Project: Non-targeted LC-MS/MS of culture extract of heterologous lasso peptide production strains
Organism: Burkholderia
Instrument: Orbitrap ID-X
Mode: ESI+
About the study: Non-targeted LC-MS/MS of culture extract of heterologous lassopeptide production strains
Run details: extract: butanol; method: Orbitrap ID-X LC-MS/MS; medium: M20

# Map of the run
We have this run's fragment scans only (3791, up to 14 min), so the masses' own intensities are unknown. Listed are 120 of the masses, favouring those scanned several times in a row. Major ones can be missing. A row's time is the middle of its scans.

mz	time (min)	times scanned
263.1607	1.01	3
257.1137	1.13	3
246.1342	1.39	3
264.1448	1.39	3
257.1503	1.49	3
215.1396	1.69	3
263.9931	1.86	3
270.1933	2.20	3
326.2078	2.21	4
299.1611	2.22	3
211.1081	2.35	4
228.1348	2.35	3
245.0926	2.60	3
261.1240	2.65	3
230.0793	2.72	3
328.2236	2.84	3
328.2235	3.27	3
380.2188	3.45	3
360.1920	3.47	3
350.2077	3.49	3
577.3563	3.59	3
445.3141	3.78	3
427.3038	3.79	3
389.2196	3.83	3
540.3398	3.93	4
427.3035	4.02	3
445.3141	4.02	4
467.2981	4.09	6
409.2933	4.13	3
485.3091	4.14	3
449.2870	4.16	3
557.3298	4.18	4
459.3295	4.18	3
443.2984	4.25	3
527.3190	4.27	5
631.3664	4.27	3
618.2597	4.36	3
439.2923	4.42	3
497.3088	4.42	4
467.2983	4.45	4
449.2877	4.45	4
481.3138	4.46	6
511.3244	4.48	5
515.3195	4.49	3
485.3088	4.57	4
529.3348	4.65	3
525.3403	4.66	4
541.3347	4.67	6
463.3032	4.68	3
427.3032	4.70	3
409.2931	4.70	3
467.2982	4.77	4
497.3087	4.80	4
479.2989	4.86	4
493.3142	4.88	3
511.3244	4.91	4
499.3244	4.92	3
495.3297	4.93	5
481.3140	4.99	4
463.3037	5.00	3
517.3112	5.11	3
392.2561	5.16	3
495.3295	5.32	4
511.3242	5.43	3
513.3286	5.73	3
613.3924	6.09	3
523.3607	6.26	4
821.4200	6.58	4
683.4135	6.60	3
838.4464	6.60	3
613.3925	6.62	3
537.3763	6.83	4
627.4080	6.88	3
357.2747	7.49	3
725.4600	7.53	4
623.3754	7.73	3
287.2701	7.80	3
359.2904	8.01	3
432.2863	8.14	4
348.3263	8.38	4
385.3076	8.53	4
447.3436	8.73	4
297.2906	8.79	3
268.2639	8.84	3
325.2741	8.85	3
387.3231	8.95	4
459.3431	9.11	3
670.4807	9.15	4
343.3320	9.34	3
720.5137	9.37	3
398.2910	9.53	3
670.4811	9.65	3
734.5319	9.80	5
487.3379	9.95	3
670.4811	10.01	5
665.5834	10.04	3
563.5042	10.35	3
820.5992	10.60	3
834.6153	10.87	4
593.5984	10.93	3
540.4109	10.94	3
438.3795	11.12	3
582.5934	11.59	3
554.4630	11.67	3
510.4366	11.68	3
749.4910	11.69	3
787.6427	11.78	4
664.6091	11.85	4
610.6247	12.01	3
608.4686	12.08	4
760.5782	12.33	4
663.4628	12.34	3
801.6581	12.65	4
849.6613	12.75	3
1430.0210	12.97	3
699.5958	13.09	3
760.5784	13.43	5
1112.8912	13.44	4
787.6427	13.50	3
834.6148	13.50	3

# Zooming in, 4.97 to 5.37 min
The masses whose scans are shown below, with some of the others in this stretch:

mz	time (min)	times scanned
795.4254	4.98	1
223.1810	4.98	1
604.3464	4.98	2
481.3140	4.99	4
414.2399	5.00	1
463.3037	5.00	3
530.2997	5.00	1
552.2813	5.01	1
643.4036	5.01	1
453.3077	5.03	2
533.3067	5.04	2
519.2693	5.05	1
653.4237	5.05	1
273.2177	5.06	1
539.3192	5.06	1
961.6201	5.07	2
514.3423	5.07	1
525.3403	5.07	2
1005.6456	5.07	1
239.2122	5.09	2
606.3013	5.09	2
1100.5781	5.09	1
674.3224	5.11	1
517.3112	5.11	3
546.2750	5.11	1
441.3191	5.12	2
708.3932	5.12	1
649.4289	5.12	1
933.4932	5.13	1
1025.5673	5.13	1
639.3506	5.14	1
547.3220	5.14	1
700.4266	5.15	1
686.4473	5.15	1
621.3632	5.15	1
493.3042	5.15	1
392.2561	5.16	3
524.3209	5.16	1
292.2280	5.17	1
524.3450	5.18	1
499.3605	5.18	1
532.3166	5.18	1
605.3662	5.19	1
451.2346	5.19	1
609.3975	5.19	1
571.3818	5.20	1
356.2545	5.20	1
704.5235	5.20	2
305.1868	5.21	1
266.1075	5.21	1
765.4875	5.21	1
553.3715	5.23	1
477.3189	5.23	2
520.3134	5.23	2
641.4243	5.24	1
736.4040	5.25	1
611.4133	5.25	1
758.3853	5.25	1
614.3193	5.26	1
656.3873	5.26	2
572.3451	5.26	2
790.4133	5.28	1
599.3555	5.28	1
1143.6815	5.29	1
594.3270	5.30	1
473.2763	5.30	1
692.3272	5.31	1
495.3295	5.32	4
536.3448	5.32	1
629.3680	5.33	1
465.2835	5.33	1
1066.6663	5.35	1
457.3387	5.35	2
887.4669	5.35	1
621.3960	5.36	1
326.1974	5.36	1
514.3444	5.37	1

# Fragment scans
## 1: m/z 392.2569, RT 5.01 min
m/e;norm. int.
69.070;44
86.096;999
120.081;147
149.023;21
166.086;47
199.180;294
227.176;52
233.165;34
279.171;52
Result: Tentatively Leu-Leu-Phe, CC(C)CC(N)C(=O)NC(CC(C)C)C(=O)NC(Cc1ccccc1)C(=O)O or a related isomer (C21H33N3O4, [M+H]+). Confidence 0.52. Likely class: Polypeptides.
Assigned peaks: m/z 279.171 C15H23N2O3+ | m/z 227.176 C12H23N2O2+ | m/z 199.180 C11H23N2O+ | m/z 166.086 C9H12NO2+ | m/z 120.081 C8H10N+ | m/z 86.096 C5H12N+ | m/z 69.070 C5H9+
Chance of each structure for C21H33N3O4 [M+H]+: Leu-Leu-Phe, CC(C)CC(N)C(=O)NC(CC(C)C)C(=O)NC(Cc1ccccc1)C(=O)O 21% | Ile-Leu-Phe, CCC(C)C(N)C(=O)NC(CC(C)C)C(=O)NC(Cc1ccccc1)C(=O)O 5% | Leu-Ile-Phe, CCC(C)C(NC(=O)C(N)CC(C)C)C(=O)NC(Cc1ccccc1)C(=O)O 5% | Ile-Ile-Phe, CCC(C)C(N)C(=O)NC(C(=O)NC(Cc1ccccc1)C(=O)O)C(C)CC 4% | none of these 65%

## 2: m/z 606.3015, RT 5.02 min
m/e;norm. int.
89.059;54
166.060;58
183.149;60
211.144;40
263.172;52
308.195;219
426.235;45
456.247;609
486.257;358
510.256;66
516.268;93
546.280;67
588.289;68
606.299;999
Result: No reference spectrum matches. No formula scored well. Precursor loses H2O to 588.289, C2H4O2 to 546.280. Small ions: 89.059 C4H9O2+.

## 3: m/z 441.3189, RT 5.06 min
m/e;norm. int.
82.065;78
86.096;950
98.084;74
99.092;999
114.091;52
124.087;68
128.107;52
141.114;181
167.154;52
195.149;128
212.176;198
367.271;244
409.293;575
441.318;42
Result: Composition C21H41N6O4+; not identified further. Confidence 0.98. Likely class: Carboxylic acids and derivatives.
Assigned peaks: m/z 441.318 C21H41N6O4+ precursor | m/z 409.293 C20H37N6O3+ loss of CH4O | m/z 367.271 C19H35N4O3+ loss of C2H6N2O | m/z 212.176 C11H22N3O+ | m/z 195.149 C11H19N2O+ | m/z 167.154 C10H19N2+ | m/z 141.114 C6H13N4+ | m/z 128.107 C7H14NO+ | m/z 124.087 C6H10N3+ | m/z 114.091 C6H12NO+ | m/z 99.092 C5H11N2+ | m/z 86.096 C5H12N+ | m/z 82.065 C5H8N+

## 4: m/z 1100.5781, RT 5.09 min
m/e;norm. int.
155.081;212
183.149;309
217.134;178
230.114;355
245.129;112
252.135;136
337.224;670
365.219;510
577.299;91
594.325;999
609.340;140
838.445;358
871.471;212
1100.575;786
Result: Composition C55H78N11O13+; not identified further. Confidence 0.98. Likely class: Carboxylic acids and derivatives.
Assigned peaks: m/z 1100.575 C55H78N11O13+ precursor | m/z 337.224 C17H29N4O3+ | m/z 252.135 C12H18N3O3+ | m/z 245.129 C14H17N2O2+ | m/z 217.134 C13H17N2O+ | m/z 183.149 C10H19N2O+ | m/z 155.081 C7H11N2O2+

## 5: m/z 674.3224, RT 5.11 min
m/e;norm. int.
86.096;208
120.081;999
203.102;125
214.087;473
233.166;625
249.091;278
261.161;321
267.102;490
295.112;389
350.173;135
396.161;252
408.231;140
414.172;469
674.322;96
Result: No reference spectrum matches. No formula scored well. Small ions: 120.081 C8H10N+, 86.096 C5H12N+. Commonly read as 120.081 (phenylalanine immonium), 86.096 (leucine or isoleucine immonium), though other structures fit.

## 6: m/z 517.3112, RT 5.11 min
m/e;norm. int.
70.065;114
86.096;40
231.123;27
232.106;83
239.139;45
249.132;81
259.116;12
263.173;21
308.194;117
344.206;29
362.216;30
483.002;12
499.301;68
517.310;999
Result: Ion formula probably C24H42N6NaO5+. Another ion of the same compound would help confirm this. Confidence 0.72.
Assigned peaks: m/z 517.310 C24H42N6NaO5+ precursor | m/z 499.301 C24H40N6NaO4+ loss of H2O | m/z 362.216 C16H29N5NaO3+ | m/z 344.206 C16H27N5NaO2+ | m/z 308.194 C14H27N3NaO3+ | m/z 263.173 C13H24N2NaO2+ | m/z 249.132 C10H18N4NaO2+ | m/z 239.139 C12H19N2O3+ | m/z 232.106 C10H15N3NaO2+ | m/z 86.096 C5H12N+ | m/z 70.065 C4H8N+

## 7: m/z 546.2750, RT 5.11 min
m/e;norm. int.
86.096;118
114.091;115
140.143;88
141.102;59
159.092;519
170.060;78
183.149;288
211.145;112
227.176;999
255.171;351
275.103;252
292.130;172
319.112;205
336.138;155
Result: C27H40N5O5S+; most likely C27H39N5O5S as [M+H]+. No structure assigned. Confidence 1.00. Likely class: Polypeptides.
Assigned peaks: m/z 319.112 C16H19N2O3S+ | m/z 292.130 C14H18N3O4+ | m/z 275.103 C14H15N2O4+ | m/z 255.171 C13H23N2O3+ | m/z 227.176 C12H23N2O2+ | m/z 211.145 C11H19N2O2+ | m/z 183.149 C10H19N2O+ | m/z 159.092 C10H11N2+ | m/z 141.102 C7H13N2O+ | m/z 140.143 C9H18N+ | m/z 114.091 C6H12NO+ | m/z 86.096 C5H12N+

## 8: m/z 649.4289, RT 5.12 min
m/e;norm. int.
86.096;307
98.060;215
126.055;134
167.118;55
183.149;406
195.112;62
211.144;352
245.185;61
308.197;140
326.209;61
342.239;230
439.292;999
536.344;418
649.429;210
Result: C33H57N6O7+; most likely C33H56N6O7 as [M+H]+. No structure assigned. Confidence 0.98. Likely class: Polypeptides.
Assigned peaks: m/z 649.429 C33H57N6O7+ precursor | m/z 536.344 C27H46N5O6+ | m/z 439.292 C22H39N4O5+ | m/z 342.239 C17H32N3O4+ | m/z 308.197 C16H26N3O3+ | m/z 245.185 C12H25N2O3+ | m/z 211.144 C11H19N2O2+ | m/z 195.112 C10H15N2O2+ | m/z 183.149 C10H19N2O+ | m/z 167.118 C9H15N2O+ | m/z 126.055 C6H8NO2+ | m/z 98.060 C5H8NO+ | m/z 86.096 C5H12N+

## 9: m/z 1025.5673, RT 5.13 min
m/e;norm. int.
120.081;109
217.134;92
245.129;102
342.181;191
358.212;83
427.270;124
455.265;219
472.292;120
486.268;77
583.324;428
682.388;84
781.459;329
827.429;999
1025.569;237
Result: Ion formula probably C50H77N10O13+. Confidence 0.55.
Assigned peaks: m/z 1025.569 C50H77N10O13+ precursor | m/z 358.212 C20H28N3O3+ | m/z 342.181 C19H24N3O3+ | m/z 245.129 C14H17N2O2+ | m/z 217.134 C13H17N2O+ | m/z 120.081 C8H10N+

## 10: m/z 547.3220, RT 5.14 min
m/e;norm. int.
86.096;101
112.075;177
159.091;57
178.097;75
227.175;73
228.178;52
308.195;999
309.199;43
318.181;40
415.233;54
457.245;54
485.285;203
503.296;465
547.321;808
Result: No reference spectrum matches. No formula scored well. Small ions: 159.091 C10H11N2+, 86.096 C5H12N+.

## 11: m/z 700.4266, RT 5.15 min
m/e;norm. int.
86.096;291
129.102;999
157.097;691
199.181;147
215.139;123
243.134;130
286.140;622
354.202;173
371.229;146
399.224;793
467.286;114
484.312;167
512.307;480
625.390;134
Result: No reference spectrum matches. No formula scored well. Small ions: 157.097 C7H13N2O2+, 129.102 C6H13N2O+, 86.096 C5H12N+. Commonly read as 86.096 (leucine or isoleucine immonium), though other structures fit.

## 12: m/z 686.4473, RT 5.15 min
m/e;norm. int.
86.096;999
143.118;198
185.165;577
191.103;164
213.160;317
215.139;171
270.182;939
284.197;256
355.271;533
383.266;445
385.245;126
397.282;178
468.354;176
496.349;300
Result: C32H60N7O9+; most likely C32H59N7O9 as [M+H]+. No structure assigned. Confidence 0.99.
Assigned peaks: m/z 397.282 C20H37N4O4+ | m/z 385.245 C18H33N4O5+ | m/z 383.266 C19H35N4O4+ | m/z 355.271 C18H35N4O3+ | m/z 284.197 C14H26N3O3+ | m/z 270.182 C13H24N3O3+ | m/z 215.139 C10H19N2O3+ | m/z 213.160 C11H21N2O2+ | m/z 191.103 C7H15N2O4+ | m/z 185.165 C10H21N2O+ | m/z 143.118 C7H15N2O+ | m/z 86.096 C5H12N+

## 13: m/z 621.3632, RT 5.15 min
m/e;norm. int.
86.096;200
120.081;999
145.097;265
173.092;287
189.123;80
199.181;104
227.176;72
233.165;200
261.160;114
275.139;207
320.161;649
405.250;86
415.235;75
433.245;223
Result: C30H49N6O8+; most likely C30H48N6O8 as [M+H]+. No structure assigned. Confidence 1.00. Likely class: Polypeptides.
Assigned peaks: m/z 433.245 C22H33N4O5+ | m/z 405.250 C21H33N4O4+ | m/z 320.161 C16H22N3O4+ | m/z 275.139 C15H19N2O3+ | m/z 261.160 C15H21N2O2+ | m/z 233.165 C14H21N2O+ | m/z 227.176 C12H23N2O2+ | m/z 199.181 C11H23N2O+ | m/z 189.123 C8H17N2O3+ | m/z 173.092 C7H13N2O3+ | m/z 145.097 C6H13N2O2+ | m/z 120.081 C8H10N+ | m/z 86.096 C5H12N+

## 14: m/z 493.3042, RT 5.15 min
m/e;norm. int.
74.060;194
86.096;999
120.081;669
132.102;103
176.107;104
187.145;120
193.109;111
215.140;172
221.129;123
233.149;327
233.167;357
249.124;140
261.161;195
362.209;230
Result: C25H41N4O6+; most likely C25H40N4O6 as [M+H]+. No structure assigned. Confidence 0.94. Likely class: Polypeptides.
Assigned peaks: m/z 261.161 C15H21N2O2+ | m/z 249.124 C13H17N2O3+ | m/z 233.149 C10H21N2O4+ | m/z 221.129 C12H17N2O2+ | m/z 215.140 C10H19N2O3+ | m/z 193.109 C9H13N4O+ | m/z 187.145 C9H19N2O2+ | m/z 176.107 C11H14NO+ | m/z 132.102 C6H14NO2+ | m/z 120.081 C8H10N+ | m/z 86.096 C5H12N+ | m/z 74.060 C3H8NO+

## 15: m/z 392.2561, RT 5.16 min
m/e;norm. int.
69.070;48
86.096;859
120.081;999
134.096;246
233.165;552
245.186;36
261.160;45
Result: Tentatively Phe-Leu-Ile, CCC(C)C(NC(=O)C(CC(C)C)NC(=O)C(N)Cc1ccccc1)C(=O)O or a related isomer (C21H33N3O4, [M+H]+). Confidence 0.52. Likely class: Polypeptides.
Assigned peaks: m/z 261.160 C15H21N2O2+ | m/z 233.165 C14H21N2O+ | m/z 134.096 C9H12N+ | m/z 120.081 C8H10N+ | m/z 86.096 C5H12N+ | m/z 69.070 C5H9+

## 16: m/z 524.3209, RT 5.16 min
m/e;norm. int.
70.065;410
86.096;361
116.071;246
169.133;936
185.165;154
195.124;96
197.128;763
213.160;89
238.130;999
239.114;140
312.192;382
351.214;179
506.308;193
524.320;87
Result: Ion formula probably C24H42N7O6+. Confidence 0.65.
Assigned peaks: m/z 524.320 C24H42N7O6+ precursor | m/z 506.308 C24H40N7O5+ loss of H2O | m/z 351.214 C16H27N6O3+ | m/z 312.192 C15H26N3O4+ | m/z 239.114 C10H15N4O3+ | m/z 238.130 C10H16N5O2+ | m/z 213.160 C11H21N2O2+ | m/z 197.128 C10H17N2O2+ | m/z 195.124 C9H15N4O+ | m/z 185.165 C10H21N2O+ | m/z 169.133 C9H17N2O+ | m/z 116.071 C5H10NO2+ | m/z 86.096 C5H12N+ | m/z 70.065 C4H8N+

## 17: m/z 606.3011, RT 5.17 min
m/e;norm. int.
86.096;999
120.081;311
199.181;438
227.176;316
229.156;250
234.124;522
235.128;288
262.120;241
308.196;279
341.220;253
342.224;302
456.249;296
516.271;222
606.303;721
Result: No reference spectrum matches. No formula scored well. Small ions: 120.081 C8H10N+, 86.096 C5H12N+. Commonly read as 120.081 (phenylalanine immonium), 86.096 (leucine or isoleucine immonium), though other structures fit.

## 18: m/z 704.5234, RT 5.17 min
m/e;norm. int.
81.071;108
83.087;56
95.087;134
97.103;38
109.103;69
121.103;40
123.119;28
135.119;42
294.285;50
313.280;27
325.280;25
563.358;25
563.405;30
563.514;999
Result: Composition C38H75NO8P+; not identified further. Confidence 0.91.
Assigned peaks: m/z 563.514 C33H72O4P+

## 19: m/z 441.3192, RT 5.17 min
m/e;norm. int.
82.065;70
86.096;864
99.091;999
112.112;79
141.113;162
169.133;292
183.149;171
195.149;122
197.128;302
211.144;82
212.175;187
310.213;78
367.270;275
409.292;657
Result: Composition C21H41N6O4+; not identified further. Confidence 0.98. Likely class: Carboxylic acids and derivatives.
Assigned peaks: m/z 409.292 C20H37N6O3+ loss of CH4O | m/z 367.270 C19H35N4O3+ loss of C2H6N2O | m/z 310.213 C16H28N3O3+ | m/z 212.175 C11H22N3O+ | m/z 211.144 C11H19N2O2+ | m/z 197.128 C10H17N2O2+ | m/z 195.149 C11H19N2O+ | m/z 183.149 C10H19N2O+ | m/z 169.133 C9H17N2O+ | m/z 141.113 C6H13N4+ | m/z 112.112 C7H14N+ | m/z 99.091 C5H11N2+ | m/z 86.096 C5H12N+ | m/z 82.065 C5H8N+

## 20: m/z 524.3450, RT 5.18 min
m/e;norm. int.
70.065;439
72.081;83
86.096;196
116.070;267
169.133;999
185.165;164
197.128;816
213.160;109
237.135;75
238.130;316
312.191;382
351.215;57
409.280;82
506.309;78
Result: Tentatively CC(C)CC(NC(=O)C(N)C(C)C)C(=O)N1CCCC1C(=O)NC(C(=O)N1CCCC1C(=O)O)C(C)C or a related isomer (C26H45N5O6, [M+H]+). Confidence 0.53. Likely class: Polypeptides.
Assigned peaks: m/z 409.280 C21H37N4O4+ | m/z 312.191 C15H26N3O4+ | m/z 238.130 C10H16N5O2+ | m/z 237.135 C11H17N4O2+ | m/z 213.160 C11H21N2O2+ | m/z 197.128 C10H17N2O2+ | m/z 185.165 C10H21N2O+ | m/z 169.133 C9H17N2O+ | m/z 116.070 C5H10NO2+ | m/z 86.096 C5H12N+ | m/z 72.081 C4H10N+ | m/z 70.065 C4H8N+
Chance of each structure for C26H45N5O6 [M+H]+: CC(C)CC(NC(=O)C(N)C(C)C)C(=O)N1CCCC1C(=O)NC(C(=O)N1CCCC1C(=O)O)C(C)C 36% | CCC(C)C(NC(=O)C(N)C(C)C)C(=O)N1CCCC1C(=O)NC(C(=O)N1CCCC1C(=O)O)C(C)C (in silico) 3% | none of these 61%

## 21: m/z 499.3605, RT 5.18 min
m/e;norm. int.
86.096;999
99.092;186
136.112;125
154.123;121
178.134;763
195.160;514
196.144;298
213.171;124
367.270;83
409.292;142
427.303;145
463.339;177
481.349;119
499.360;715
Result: C24H47N6O5+; most likely C24H46N6O5 as [M+H]+. No structure assigned. Confidence 0.77.
Assigned peaks: m/z 499.360 C24H47N6O5+ precursor | m/z 481.349 C24H45N6O4+ loss of H2O | m/z 463.339 C24H43N6O3+ loss of 2 H2O | m/z 427.303 C20H39N6O4+ loss of C4H8O | m/z 409.292 C20H37N6O3+ loss of C4H10O2 | m/z 367.270 C19H35N4O3+ | m/z 213.171 C10H21N4O+ | m/z 196.144 C10H18N3O+ | m/z 195.160 C10H19N4+ | m/z 178.134 C10H16N3+ | m/z 154.123 C9H16NO+ | m/z 136.112 C9H14N+ | m/z 99.092 C5H11N2+ | m/z 86.096 C5H12N+

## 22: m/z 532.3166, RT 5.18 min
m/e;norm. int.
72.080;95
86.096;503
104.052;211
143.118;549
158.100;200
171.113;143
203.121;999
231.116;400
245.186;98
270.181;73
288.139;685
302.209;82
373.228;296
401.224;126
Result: C24H46N5O6S+; most likely C24H45N5O6S as [M+H]+. No structure assigned. Confidence 0.99.
Assigned peaks: m/z 270.181 C13H24N3O3+ | m/z 245.186 C12H25N2O3+ | m/z 203.121 C9H19N2OS+ | m/z 171.113 C8H15N2O2+ | m/z 158.100 C8H16NS+ | m/z 143.118 C7H15N2O+ | m/z 104.052 C4H10NS+ | m/z 86.096 C5H12N+ | m/z 72.080 C4H10N+

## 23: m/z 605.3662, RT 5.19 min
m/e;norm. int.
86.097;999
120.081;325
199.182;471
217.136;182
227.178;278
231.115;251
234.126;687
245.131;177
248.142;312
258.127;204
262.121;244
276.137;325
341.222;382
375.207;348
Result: C30H49N6O7+; most likely C30H48N6O7 as [M+H]+. No structure assigned. Confidence 0.99.
Assigned peaks: m/z 341.222 C21H29N2O2+ | m/z 258.127 C19H16N+ | m/z 248.142 C15H20O3+• | m/z 120.081 C8H10N+ | m/z 86.097 C5H12N+

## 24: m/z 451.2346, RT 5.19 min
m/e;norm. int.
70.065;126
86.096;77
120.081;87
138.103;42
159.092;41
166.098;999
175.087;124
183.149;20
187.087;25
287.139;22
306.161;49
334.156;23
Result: Ion formula probably C25H31N4O4+. Confidence 0.54.
Assigned peaks: m/z 306.161 C19H20N3O+ | m/z 175.087 C10H11N2O+ | m/z 166.098 C8H12N3O+ | m/z 159.092 C10H11N2+ | m/z 138.103 C7H12N3+ | m/z 120.081 C8H10N+ | m/z 86.096 C5H12N+ | m/z 70.065 C4H8N+
Chance of each structure for C25H30N4O4 [M+H]+: CC(C)C(NC(=O)C(Cc1c[nH]c2ccccc12)NC(=O)C(N)Cc1ccccc1)C(=O)O 5% | N#CCCN(C(=O)C(Cc1cccc2ccccc12)OC(=O)N1CCOCC1)C1CCNC1 4% | N#CCCN(C(=O)C(Cc1ccc2ccccc2c1)OC(=O)N1CCOCC1)C1CCNC1 4% | none of these 87%

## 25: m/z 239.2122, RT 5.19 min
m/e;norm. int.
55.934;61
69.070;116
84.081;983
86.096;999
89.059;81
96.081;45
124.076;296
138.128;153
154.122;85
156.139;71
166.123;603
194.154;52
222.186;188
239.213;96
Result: Composition C14H27N2O+; not identified further. Confidence 0.95.
Assigned peaks: m/z 239.213 C14H27N2O+ precursor | m/z 222.186 C14H24NO+ loss of NH3 | m/z 194.154 C12H20NO+ loss of C2H7N | m/z 166.123 C10H16NO+ loss of C4H11N | m/z 156.139 C9H18NO+ loss of C5H9N | m/z 154.122 C9H16NO+ loss of C5H11N | m/z 138.128 C9H16N+ | m/z 124.076 C7H10NO+ | m/z 96.081 C6H10N+ | m/z 86.096 C5H12N+ | m/z 84.081 C5H10N+ | m/z 69.070 C5H9+

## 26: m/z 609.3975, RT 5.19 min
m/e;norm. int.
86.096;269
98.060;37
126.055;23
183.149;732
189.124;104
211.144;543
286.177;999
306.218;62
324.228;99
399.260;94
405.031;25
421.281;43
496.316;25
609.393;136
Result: C30H53N6O7+; most likely C30H52N6O7 as [M+H]+. No structure assigned. Confidence 0.95.
Assigned peaks: m/z 609.393 C30H53N6O7+ precursor | m/z 421.281 C22H37N4O4+ | m/z 399.260 C19H35N4O5+ | m/z 324.228 C17H30N3O3+ | m/z 306.218 C17H28N3O2+ | m/z 286.177 C13H24N3O4+ | m/z 211.144 C11H19N2O2+ | m/z 189.124 C8H17N2O3+ | m/z 183.149 C10H19N2O+ | m/z 86.096 C5H12N+

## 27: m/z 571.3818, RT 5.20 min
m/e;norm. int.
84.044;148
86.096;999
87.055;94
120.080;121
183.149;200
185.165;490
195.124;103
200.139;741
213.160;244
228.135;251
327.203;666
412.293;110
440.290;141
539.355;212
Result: C27H51N6O7+; most likely C27H50N6O7 as [M+H]+. No structure assigned. Confidence 0.79.
Assigned peaks: m/z 539.355 C26H47N6O6+ loss of CH4O | m/z 440.290 C26H38N3O3+ | m/z 412.293 C20H38N5O4+ | m/z 327.203 C15H27N4O4+ | m/z 228.135 C10H18N3O3+ | m/z 213.160 C11H21N2O2+ | m/z 200.139 C9H18N3O2+ | m/z 195.124 C9H15N4O+ | m/z 185.165 C10H21N2O+ | m/z 183.149 C10H19N2O+ | m/z 120.080 C8H10N+ | m/z 87.055 C3H7N2O+ | m/z 86.096 C5H12N+ | m/z 84.044 C4H6NO+

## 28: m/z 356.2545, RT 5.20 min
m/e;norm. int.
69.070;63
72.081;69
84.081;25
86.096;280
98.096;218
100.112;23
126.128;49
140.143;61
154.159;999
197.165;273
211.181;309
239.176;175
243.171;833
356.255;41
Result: C18H34N3O4+; most likely C18H33N3O4 as [M+H]+. No structure assigned. Confidence 0.80. Likely class: Carboxylic acids and derivatives.
Assigned peaks: m/z 356.255 C18H34N3O4+ precursor | m/z 243.171 C12H23N2O3+ | m/z 239.176 C13H23N2O2+ | m/z 211.181 C12H23N2O+ | m/z 197.165 C11H21N2O+ | m/z 154.159 C10H20N+ | m/z 140.143 C9H18N+ | m/z 126.128 C8H16N+ | m/z 98.096 C6H12N+ | m/z 86.096 C5H12N+ | m/z 72.081 C4H10N+ | m/z 69.070 C5H9+

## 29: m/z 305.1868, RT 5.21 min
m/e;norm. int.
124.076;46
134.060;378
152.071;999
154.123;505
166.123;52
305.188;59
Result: C17H25N2O3+; most likely C17H24N2O3 as [M+H]+. No structure assigned. Confidence 0.89. Likely class: Pyridines and derivatives.
Assigned peaks: m/z 305.188 C17H25N2O3+ precursor | m/z 166.123 C10H16NO+ | m/z 154.123 C9H16NO+ | m/z 152.071 C8H10NO2+ | m/z 134.060 C8H8NO+ | m/z 124.076 C7H10NO+

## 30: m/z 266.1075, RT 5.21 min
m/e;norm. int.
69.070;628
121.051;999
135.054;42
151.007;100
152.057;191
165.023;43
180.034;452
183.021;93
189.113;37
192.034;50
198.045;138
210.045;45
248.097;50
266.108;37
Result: C11H16N5OS+; most likely C11H15N5OS as [M+H]+. No structure assigned. Confidence 0.94.
Assigned peaks: m/z 266.108 C11H16N5OS+ precursor | m/z 248.097 C11H14N5S+ loss of H2O | m/z 210.045 C7H8N5OS+ loss of C4H8 | m/z 198.045 C6H8N5OS+ loss of C5H8 | m/z 192.034 C7H6N5S+ loss of C4H10O | m/z 180.034 C6H6N5S+ loss of C5H10O | m/z 165.023 C6H5N4S+ | m/z 152.057 C5H6N5O+ | m/z 151.007 C5H3N4S+ | m/z 121.051 C5H5N4+ | m/z 69.070 C5H9+
Chance of each structure for C11H15N5OS [M+H]+: CC(C)=CCNc1nc(S(C)=O)nc2nc[nH]c12 (in silico) 21% | none of these 79%

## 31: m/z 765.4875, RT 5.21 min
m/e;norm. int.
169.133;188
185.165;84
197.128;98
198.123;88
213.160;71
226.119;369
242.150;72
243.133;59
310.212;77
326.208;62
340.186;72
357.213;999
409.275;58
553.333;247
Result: C37H65N8O9+; most likely C37H64N8O9 as [M+H]+. No structure assigned. Confidence 0.78.
Assigned peaks: m/z 553.333 C26H45N6O7+ | m/z 340.186 C16H26N3O5+ | m/z 310.212 C16H28N3O3+ | m/z 242.150 C11H20N3O3+ | m/z 226.119 C10H16N3O3+ | m/z 213.160 C11H21N2O2+ | m/z 198.123 C9H16N3O2+ | m/z 197.128 C10H17N2O2+ | m/z 185.165 C10H21N2O+ | m/z 169.133 C9H17N2O+

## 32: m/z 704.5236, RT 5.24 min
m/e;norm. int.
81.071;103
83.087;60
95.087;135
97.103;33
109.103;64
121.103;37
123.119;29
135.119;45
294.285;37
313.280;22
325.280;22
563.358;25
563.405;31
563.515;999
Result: Composition C38H75NO8P+; not identified further. Confidence 0.91. Likely class: Glycerophospholipids.
Assigned peaks: m/z 563.515 C33H72O4P+

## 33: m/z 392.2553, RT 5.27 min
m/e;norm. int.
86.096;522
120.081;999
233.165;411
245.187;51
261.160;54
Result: Tentatively Phe-Leu-Ile, CCC(C)C(NC(=O)C(CC(C)C)NC(=O)C(N)Cc1ccccc1)C(=O)O or a related isomer (C21H33N3O4, [M+H]+). Confidence 0.52. Likely class: Polypeptides.
Assigned peaks: m/z 261.160 C15H21N2O2+ | m/z 245.187 C12H25N2O3+ | m/z 233.165 C14H21N2O+ | m/z 120.081 C8H10N+ | m/z 86.096 C5H12N+

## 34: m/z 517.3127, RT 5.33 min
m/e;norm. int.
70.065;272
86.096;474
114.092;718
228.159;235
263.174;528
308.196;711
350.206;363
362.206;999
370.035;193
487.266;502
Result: Ion formula probably C24H42N6NaO5+. Another ion of the same compound would help confirm this. Confidence 0.73.
Assigned peaks: m/z 487.266 C22H36N6NaO5+ loss of C2H6 | m/z 228.159 C12H22NO3+ | m/z 114.092 C6H12NO+ | m/z 86.096 C5H12N+ | m/z 70.065 C4H8N+

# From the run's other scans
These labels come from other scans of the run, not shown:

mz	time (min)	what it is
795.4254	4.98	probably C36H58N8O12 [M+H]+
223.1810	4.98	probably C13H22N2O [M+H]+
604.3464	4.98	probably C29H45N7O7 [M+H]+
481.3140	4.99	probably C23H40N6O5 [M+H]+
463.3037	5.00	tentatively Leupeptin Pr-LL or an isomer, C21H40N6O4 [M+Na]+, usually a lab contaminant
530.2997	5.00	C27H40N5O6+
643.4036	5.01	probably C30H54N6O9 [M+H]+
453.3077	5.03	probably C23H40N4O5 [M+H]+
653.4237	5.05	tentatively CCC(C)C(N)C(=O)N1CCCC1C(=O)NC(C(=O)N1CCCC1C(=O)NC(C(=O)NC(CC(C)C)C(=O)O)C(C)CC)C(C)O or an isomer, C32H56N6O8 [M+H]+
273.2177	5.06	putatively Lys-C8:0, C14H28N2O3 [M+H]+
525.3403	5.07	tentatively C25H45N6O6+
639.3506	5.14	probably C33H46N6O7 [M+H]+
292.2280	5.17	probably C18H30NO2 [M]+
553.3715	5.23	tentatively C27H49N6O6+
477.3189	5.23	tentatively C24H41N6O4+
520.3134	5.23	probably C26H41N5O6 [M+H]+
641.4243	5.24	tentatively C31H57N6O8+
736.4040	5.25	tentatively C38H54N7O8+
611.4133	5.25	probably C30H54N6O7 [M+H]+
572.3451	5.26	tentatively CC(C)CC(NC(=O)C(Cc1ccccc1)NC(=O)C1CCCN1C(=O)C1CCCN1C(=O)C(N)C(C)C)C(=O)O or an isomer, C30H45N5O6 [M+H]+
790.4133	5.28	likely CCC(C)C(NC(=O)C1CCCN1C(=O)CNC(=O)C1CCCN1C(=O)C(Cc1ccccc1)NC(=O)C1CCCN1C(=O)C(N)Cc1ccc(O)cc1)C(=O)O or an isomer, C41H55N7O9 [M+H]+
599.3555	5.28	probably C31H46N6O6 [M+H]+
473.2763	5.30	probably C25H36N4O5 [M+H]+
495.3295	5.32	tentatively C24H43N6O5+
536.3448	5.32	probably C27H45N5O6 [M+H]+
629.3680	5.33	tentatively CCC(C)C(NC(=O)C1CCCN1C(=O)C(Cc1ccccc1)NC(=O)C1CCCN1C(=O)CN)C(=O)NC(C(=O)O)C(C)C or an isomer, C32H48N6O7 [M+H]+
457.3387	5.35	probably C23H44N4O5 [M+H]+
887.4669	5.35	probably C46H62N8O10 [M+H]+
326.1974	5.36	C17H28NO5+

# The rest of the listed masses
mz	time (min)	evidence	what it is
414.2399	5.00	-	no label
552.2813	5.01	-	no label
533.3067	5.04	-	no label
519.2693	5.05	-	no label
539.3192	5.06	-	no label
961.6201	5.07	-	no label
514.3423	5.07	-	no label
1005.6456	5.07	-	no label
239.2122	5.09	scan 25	C14H27N2O+
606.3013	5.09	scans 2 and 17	no label
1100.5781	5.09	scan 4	C55H78N11O13+
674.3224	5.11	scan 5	no label
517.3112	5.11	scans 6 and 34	tentatively C24H42N6NaO5+
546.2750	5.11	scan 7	probably C27H39N5O5S [M+H]+
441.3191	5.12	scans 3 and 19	C21H41N6O4+
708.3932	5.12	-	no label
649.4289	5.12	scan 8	probably C33H56N6O7 [M+H]+
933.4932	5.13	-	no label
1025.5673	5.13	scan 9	tentatively C50H77N10O13+
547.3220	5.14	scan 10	no label
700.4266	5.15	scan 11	no label
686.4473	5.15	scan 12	probably C32H59N7O9 [M+H]+
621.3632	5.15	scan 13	probably C30H48N6O8 [M+H]+
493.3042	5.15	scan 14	probably C25H40N4O6 [M+H]+
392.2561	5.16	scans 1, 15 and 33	tentatively Leu-Leu-Phe or an isomer, C21H33N3O4 [M+H]+
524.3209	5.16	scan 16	tentatively C24H42N7O6+
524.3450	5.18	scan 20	tentatively CC(C)CC(NC(=O)C(N)C(C)C)C(=O)N1CCCC1C(=O)NC(C(=O)N1CCCC1C(=O)O)C(C)C or an isomer, C26H45N5O6 [M+H]+
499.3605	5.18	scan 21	probably C24H46N6O5 [M+H]+
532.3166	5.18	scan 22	probably C24H45N5O6S [M+H]+
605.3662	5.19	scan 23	probably C30H48N6O7 [M+H]+
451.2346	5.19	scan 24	tentatively C25H31N4O4+
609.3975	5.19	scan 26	probably C30H52N6O7 [M+H]+
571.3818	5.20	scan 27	probably C27H50N6O7 [M+H]+
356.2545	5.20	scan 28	probably C18H33N3O4 [M+H]+
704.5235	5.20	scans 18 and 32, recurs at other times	C38H75NO8P+ (perhaps background, or a peak's tail)
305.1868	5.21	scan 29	probably C17H24N2O3 [M+H]+
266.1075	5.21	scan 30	probably C11H15N5OS [M+H]+
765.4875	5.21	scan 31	probably C37H64N8O9 [M+H]+
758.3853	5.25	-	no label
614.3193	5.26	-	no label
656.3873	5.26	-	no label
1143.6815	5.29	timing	probably [2M+H]+ of the molecule that gives 572.3451 (C30H45N5O6)
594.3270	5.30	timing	probably [M+Na]+ of the molecule that gives 572.3451 (C30H45N5O6)
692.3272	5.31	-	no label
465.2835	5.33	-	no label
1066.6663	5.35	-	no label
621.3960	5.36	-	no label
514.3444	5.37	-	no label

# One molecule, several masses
- At 5.26 min, 3 masses probably come from one molecule, tentatively CC(C)CC(NC(=O)C(Cc1ccccc1)NC(=O)C1CCCN1C(=O)C1CCCN1C(=O)C(N)C(C)C)C(=O)O or an isomer (C30H45N5O6): 572.3451 [M+H]+, 594.3270 [M+Na]+ and 1143.6815 [2M+H]+.